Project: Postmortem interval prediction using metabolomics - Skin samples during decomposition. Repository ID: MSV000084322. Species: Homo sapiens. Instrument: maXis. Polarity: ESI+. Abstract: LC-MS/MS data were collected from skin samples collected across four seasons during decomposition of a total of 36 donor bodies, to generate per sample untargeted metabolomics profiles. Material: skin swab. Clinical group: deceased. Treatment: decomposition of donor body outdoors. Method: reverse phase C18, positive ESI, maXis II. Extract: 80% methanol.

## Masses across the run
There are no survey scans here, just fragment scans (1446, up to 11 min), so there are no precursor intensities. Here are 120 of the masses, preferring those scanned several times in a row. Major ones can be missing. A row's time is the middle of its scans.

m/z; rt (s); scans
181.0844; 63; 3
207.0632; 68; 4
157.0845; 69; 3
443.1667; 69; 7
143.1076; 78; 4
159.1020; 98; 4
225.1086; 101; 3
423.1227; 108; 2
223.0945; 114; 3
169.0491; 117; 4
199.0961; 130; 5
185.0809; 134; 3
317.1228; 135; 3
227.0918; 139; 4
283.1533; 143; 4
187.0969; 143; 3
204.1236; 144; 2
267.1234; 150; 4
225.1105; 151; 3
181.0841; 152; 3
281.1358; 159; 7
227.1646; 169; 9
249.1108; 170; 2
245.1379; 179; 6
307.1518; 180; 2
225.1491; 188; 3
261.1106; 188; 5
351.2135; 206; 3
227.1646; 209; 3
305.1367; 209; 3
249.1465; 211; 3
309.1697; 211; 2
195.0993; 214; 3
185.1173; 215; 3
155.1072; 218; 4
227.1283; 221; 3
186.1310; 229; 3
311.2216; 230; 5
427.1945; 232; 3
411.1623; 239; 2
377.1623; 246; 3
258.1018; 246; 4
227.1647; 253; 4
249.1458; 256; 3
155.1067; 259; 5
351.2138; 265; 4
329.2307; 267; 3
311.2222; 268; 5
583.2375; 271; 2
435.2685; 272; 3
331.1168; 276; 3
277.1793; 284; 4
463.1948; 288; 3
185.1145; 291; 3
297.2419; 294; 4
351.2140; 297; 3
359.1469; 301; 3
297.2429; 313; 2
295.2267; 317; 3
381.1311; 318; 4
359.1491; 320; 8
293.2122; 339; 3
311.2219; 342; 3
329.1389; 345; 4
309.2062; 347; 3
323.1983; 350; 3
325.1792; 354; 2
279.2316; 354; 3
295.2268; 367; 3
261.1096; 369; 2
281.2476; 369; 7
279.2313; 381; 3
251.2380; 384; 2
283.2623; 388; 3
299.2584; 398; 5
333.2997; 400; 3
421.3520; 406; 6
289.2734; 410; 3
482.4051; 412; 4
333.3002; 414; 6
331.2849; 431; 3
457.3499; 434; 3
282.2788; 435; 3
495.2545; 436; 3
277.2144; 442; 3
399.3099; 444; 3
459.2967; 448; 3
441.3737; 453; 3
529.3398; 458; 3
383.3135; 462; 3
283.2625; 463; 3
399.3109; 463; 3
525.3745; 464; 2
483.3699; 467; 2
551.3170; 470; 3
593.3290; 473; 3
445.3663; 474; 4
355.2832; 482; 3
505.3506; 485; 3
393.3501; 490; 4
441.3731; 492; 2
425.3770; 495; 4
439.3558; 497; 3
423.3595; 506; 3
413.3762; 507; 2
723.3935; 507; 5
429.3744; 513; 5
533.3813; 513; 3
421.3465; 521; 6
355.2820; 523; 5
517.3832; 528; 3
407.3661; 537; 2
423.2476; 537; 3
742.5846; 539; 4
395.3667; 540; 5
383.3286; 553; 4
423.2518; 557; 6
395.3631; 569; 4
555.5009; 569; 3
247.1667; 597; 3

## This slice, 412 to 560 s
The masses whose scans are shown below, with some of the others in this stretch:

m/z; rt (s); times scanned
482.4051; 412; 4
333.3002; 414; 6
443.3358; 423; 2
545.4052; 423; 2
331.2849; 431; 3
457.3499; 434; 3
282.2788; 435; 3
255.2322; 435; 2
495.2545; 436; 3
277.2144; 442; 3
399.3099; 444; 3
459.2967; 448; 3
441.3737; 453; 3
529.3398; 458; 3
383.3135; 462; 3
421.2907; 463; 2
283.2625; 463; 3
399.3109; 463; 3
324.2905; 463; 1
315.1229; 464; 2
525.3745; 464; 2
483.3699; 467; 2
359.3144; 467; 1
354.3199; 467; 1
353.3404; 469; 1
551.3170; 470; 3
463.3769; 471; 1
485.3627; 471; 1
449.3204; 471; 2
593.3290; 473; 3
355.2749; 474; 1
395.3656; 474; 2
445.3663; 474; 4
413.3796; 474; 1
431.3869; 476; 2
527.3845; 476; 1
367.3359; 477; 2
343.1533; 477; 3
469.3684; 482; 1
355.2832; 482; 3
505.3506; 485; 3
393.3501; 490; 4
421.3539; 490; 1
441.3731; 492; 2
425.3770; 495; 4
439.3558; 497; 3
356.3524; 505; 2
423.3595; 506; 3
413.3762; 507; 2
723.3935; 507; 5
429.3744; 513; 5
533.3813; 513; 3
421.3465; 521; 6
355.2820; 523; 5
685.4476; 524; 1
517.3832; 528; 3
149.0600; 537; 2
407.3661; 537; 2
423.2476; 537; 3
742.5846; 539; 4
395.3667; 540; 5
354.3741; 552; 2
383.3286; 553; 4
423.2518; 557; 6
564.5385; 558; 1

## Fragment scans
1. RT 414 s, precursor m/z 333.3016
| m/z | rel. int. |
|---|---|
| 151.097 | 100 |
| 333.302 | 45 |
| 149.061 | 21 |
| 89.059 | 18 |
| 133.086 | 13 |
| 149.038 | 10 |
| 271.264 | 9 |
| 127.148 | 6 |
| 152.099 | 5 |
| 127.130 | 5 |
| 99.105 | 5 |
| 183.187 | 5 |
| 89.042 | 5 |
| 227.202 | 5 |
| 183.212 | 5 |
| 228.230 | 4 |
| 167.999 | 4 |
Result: Tentatively 2-[2-(2-tridecoxyethoxy)ethoxy]ethanol, CCCCCCCCCCCCCOCCOCCOCCO or a related isomer (C19H40O4, [M+H]+). Class: Organooxygen compounds.
Annotated peaks: 127.148: C9H19+; 151.097: C6H15O4+ (loss of C13H26); 183.212: C13H27+ (loss of C6H14O4); 271.264: C17H35O2+ (loss of C2H6O2); 333.302: C19H41O4+ precursor
Structure candidates for C19H40O4 [M+H]+, most likely first: 2-[2-(2-tridecoxyethoxy)ethoxy]ethanol, CCCCCCCCCCCCCOCCOCCOCCO (41%); none of these (59%)

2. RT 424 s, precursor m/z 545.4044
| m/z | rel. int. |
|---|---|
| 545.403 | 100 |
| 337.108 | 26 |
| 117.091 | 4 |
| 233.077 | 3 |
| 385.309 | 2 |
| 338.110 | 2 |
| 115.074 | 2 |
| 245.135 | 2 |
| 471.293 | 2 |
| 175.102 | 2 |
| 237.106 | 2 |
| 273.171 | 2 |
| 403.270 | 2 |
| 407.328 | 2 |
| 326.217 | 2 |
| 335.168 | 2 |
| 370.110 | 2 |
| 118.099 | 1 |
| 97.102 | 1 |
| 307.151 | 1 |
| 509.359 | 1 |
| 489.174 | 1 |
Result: Best ion formula, uncertain: C28H58NaO8+. This ion alone may not settle the call.

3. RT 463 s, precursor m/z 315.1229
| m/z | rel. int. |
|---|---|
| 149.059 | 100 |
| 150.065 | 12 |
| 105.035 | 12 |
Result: Likely Diethylene glycol dibenzoate, O=C(OCCOCCOC(=O)c1ccccc1)c1ccccc1 (C18H18O5, [M+H]+). A better scan would help confirm this.
Annotated peaks: 105.035: C7H5O+ benzoyl; 149.059: C9H9O2+ (loss of C9H10O3)
Structure candidates for C18H18O5 [M+H]+, most likely first: Diethylene glycol dibenzoate, O=C(OCCOCCOC(=O)c1ccccc1)c1ccccc1 (87%); none of these (13%)

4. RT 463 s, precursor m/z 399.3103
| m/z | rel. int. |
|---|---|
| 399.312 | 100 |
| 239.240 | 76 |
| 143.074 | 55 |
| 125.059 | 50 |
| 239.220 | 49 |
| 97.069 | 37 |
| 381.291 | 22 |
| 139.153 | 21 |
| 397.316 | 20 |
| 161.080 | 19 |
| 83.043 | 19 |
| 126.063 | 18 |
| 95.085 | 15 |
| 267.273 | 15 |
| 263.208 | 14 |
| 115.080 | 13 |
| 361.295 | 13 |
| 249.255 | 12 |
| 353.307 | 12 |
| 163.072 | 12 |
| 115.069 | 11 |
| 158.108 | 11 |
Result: Best ion formula, uncertain: C23H43O5+.

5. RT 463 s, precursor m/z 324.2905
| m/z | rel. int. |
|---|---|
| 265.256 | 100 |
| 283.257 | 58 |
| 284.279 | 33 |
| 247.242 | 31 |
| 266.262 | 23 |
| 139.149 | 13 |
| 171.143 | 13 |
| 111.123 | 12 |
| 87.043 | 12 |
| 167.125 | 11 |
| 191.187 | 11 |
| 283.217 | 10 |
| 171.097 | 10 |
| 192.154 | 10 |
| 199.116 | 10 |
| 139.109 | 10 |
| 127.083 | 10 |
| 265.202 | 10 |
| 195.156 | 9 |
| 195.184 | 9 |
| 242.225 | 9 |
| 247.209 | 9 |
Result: Best ion formula, uncertain: C20H38NO2+. Some main peaks are unassigned, so the spectrum may be mixed.

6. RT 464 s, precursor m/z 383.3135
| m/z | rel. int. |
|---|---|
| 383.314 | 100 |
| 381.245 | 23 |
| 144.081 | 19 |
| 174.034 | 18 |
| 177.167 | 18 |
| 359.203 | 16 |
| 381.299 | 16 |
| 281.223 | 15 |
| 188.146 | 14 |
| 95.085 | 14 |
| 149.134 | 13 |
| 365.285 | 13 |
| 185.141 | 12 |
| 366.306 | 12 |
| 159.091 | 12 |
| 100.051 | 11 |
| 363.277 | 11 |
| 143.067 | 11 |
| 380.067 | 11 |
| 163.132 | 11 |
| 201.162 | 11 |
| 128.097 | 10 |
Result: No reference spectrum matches. No confident formula. Small ions: 163.132 C8H19O3+, 149.134 C11H17+.

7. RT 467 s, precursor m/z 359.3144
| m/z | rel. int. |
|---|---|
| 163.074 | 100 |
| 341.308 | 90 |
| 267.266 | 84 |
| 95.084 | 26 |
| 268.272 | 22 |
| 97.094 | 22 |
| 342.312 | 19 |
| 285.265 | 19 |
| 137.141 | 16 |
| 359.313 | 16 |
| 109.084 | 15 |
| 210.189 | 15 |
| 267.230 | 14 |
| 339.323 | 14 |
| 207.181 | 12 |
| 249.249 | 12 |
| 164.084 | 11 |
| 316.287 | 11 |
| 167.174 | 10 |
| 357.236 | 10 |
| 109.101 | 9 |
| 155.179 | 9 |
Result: The ion is C21H43O4+.

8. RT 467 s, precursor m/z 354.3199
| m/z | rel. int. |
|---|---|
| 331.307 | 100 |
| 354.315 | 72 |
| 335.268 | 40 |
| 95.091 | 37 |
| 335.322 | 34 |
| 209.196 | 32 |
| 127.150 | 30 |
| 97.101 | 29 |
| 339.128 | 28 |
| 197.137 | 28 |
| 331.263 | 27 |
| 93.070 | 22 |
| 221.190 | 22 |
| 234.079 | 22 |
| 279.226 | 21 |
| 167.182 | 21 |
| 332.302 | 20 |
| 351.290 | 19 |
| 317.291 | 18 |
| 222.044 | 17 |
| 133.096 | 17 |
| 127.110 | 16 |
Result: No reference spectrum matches. No confident formula. Small ions: 133.096 C5H13N2O2+, 97.101 C7H13+.

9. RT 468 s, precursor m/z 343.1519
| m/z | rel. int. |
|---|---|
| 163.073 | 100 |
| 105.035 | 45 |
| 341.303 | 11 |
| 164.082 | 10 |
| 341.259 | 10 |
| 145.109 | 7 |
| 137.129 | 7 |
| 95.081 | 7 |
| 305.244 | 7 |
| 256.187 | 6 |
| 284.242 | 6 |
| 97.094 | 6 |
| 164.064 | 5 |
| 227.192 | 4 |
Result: [M+H]+ of C20H22O5; best candidate, uncertain: Di(propylene glycol) dibenzoate, CC(COCC(C)OC(=O)c1ccccc1)OC(=O)c1ccccc1. Some main peaks are unassigned, so the spectrum may be mixed.

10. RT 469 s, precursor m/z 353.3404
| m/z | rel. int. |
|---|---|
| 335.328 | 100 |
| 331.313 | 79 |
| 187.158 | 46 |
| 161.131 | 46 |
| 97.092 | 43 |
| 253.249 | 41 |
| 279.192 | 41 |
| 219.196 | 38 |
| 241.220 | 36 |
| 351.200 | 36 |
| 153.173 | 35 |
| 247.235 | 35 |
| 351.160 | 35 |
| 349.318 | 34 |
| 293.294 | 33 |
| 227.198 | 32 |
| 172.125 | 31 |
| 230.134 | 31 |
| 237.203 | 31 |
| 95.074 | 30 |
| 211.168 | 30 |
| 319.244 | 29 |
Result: Best ion formula, uncertain: C23H45O2+. Some main peaks are unassigned, so the spectrum may be mixed.

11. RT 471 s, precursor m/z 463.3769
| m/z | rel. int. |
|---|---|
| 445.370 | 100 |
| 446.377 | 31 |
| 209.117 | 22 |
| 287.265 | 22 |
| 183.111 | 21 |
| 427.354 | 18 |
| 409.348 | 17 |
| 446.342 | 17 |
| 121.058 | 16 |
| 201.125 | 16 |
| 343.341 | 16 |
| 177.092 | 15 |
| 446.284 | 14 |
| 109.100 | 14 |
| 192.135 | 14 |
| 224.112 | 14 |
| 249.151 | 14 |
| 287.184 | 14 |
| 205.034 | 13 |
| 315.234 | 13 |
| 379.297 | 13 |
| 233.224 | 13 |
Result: Best ion formula, uncertain: C29H51O4+.

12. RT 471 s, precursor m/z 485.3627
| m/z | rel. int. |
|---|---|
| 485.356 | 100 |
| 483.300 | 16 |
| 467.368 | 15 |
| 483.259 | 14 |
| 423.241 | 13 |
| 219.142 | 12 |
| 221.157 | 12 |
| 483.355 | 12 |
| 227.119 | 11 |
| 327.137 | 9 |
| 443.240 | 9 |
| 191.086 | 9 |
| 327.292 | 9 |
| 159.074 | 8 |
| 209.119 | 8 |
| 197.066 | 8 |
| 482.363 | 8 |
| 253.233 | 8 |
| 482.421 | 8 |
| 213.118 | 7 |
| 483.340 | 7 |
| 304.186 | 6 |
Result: Best ion formula, uncertain: C29H50NaO4+. This ion alone may not settle the call.

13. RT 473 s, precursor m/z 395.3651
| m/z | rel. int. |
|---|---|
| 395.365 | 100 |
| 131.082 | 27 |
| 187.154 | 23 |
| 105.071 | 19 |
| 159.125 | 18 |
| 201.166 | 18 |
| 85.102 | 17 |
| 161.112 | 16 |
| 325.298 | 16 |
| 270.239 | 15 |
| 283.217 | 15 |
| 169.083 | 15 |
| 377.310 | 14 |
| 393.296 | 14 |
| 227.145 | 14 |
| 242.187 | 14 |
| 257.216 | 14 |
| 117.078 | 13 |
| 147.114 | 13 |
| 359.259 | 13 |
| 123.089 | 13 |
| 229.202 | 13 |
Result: Best ion formula, uncertain: C29H47+. A better scan would help confirm this. Some main peaks are unassigned, so the spectrum may be mixed.

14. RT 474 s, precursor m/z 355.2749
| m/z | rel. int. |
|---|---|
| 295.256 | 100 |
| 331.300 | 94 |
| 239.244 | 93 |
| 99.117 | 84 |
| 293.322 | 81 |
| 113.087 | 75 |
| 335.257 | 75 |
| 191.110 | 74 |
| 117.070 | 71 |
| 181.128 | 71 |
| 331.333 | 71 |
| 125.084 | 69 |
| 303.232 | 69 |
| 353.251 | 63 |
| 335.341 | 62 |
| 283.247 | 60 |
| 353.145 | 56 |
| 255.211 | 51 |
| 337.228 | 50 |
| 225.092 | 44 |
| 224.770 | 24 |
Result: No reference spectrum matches. No confident formula. Neutral losses: C2H4O2 to 295.256. Small ions: 99.117 C7H15+.

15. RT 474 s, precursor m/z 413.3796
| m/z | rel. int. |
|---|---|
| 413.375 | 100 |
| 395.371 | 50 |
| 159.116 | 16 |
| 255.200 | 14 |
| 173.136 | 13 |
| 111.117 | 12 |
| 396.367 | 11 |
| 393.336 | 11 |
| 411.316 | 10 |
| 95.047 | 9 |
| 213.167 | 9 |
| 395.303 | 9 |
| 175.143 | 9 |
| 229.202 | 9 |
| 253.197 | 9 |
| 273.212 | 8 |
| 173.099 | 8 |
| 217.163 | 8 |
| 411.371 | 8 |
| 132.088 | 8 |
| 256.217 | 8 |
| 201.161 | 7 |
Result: The ion is C29H49O+. A better scan would help confirm this.

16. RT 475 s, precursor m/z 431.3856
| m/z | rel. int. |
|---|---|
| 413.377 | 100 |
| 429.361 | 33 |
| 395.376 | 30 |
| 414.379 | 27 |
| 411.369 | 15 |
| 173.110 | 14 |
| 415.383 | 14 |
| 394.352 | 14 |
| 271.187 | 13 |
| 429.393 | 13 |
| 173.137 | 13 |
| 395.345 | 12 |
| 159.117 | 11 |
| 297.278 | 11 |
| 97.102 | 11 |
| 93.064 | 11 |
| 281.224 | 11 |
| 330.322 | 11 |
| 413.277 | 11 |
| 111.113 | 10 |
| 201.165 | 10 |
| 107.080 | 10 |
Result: Best ion formula, uncertain: C29H51O2+. Some main peaks are unassigned, so the spectrum may be mixed.

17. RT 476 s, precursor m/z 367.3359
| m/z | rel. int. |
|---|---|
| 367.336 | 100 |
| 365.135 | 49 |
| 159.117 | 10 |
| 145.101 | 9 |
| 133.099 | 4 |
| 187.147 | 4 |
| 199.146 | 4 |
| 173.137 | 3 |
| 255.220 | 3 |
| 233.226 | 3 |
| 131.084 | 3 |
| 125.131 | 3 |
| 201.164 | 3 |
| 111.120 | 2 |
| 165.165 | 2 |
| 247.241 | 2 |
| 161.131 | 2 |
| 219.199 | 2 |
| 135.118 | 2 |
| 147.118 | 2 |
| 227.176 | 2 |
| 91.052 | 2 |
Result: Best ion formula, uncertain: C27H43+. A better scan would help confirm this.

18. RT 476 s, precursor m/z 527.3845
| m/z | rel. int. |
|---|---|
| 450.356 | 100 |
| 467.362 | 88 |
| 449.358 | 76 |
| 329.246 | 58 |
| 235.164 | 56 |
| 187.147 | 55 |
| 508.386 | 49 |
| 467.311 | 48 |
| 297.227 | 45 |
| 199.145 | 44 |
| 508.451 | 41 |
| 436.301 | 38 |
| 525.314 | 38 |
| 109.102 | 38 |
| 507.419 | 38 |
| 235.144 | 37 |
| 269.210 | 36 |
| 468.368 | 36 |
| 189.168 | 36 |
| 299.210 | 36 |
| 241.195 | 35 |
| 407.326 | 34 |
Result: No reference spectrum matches. No confident formula. Neutral losses: C2H4O2 to 467.362. Small ions: 109.102 C8H13+.

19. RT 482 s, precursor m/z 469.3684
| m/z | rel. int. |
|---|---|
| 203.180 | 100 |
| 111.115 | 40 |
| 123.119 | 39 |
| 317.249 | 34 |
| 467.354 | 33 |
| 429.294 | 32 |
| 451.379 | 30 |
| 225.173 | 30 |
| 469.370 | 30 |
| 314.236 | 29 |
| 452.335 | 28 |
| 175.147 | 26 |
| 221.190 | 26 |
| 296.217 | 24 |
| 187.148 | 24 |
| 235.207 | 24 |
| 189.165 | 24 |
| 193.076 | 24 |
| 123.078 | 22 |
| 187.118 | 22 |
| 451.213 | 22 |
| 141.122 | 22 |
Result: Best ion formula, uncertain: C31H49O3+. A better scan would help confirm this. Some main peaks are unassigned, so the spectrum may be mixed.

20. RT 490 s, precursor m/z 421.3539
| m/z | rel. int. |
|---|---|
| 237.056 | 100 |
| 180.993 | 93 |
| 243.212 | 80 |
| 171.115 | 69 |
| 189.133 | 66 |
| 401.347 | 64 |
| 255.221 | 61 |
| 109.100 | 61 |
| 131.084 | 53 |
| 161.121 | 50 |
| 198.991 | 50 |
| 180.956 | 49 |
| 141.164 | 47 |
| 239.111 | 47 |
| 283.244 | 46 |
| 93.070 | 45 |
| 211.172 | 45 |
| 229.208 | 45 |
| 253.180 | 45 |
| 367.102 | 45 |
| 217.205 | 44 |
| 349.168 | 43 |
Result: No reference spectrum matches. No confident formula. Neutral losses: HF to 401.347. Small ions: 141.164 C10H21+, 93.070 C7H9+.

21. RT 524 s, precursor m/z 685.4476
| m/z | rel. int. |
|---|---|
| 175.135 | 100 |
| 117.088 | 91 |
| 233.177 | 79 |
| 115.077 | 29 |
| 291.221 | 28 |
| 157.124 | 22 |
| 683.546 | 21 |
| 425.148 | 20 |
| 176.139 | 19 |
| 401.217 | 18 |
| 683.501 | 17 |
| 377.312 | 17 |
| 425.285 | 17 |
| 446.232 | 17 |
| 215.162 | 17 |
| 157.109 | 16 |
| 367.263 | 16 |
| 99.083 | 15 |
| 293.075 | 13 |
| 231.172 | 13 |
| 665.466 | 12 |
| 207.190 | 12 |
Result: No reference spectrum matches. No confident formula. Small ions: 157.124 C9H17O2+.

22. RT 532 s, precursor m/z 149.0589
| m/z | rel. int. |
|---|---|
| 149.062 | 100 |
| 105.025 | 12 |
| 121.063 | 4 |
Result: Best ion formula, uncertain: C9H9O2+. Possibly formed in the source.

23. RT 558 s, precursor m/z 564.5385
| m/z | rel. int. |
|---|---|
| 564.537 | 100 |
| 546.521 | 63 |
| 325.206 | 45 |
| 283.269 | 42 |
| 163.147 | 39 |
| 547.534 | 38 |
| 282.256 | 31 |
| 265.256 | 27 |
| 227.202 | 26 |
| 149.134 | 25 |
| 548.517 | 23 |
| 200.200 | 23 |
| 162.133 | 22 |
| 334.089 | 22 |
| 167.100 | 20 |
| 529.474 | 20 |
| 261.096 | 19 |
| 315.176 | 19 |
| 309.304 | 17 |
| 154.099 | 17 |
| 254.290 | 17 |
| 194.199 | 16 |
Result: Best ion formula, uncertain: C36H70NO3+. A better scan would help confirm this.

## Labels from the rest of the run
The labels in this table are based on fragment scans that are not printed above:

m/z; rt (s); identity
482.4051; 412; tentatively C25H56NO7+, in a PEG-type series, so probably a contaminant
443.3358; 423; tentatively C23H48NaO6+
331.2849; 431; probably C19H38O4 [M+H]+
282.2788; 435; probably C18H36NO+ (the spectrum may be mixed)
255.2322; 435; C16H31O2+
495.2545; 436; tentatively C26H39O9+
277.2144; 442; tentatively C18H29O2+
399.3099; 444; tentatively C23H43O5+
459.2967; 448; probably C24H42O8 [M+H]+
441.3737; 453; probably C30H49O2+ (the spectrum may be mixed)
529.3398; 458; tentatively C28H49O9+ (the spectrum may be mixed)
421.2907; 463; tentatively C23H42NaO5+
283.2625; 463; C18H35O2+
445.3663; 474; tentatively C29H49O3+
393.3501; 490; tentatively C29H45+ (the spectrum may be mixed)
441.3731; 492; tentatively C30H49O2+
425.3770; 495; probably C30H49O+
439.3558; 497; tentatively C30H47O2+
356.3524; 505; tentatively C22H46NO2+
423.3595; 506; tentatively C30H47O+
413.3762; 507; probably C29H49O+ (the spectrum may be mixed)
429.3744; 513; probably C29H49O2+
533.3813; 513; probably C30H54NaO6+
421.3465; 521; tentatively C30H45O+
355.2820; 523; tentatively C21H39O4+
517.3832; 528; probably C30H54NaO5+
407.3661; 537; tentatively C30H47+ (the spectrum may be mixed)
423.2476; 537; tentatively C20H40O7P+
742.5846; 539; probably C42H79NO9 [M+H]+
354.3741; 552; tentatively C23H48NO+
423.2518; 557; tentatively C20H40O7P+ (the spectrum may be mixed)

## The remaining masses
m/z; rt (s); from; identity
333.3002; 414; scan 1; tentatively 2-[2-(2-tridecoxyethoxy)ethoxy]ethanol or an isomer, C19H40O4 [M+H]+, usually a lab contaminant
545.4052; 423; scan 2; tentatively C28H58NaO8+
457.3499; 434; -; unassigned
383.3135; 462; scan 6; unassigned
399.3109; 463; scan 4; tentatively C23H43O5+
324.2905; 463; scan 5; tentatively C20H38NO2+ (the spectrum may be mixed)
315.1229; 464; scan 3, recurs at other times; likely Diethylene glycol dibenzoate, C18H18O5 [M+H]+, usually a lab contaminant (perhaps background, or a peak's tail)
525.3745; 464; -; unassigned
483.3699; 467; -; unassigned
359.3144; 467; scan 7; probably C21H43O4+
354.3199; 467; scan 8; unassigned
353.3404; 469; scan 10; tentatively C23H45O2+ (the spectrum may be mixed)
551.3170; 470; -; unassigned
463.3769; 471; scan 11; tentatively C29H51O4+
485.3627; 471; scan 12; tentatively C29H50NaO4+
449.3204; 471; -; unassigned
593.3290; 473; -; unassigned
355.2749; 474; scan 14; unassigned
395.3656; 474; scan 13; tentatively C29H47+ (the spectrum may be mixed)
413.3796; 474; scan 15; probably C29H49O+
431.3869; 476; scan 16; tentatively C29H51O2+ (the spectrum may be mixed)
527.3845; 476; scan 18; unassigned
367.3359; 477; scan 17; tentatively C27H43+
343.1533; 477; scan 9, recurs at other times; tentatively Di(propylene glycol) dibenzoate, C20H22O5 [M+H]+ (the spectrum may be mixed), usually a lab contaminant (perhaps background, or a peak's tail)
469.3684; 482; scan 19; tentatively C31H49O3+ (the spectrum may be mixed)
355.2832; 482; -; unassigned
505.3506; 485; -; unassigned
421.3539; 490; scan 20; unassigned
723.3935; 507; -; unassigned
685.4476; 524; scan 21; unassigned
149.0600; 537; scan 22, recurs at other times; tentatively C9H9O2+ (perhaps background, or a peak's tail)
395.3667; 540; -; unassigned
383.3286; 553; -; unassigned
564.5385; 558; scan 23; tentatively C36H70NO3+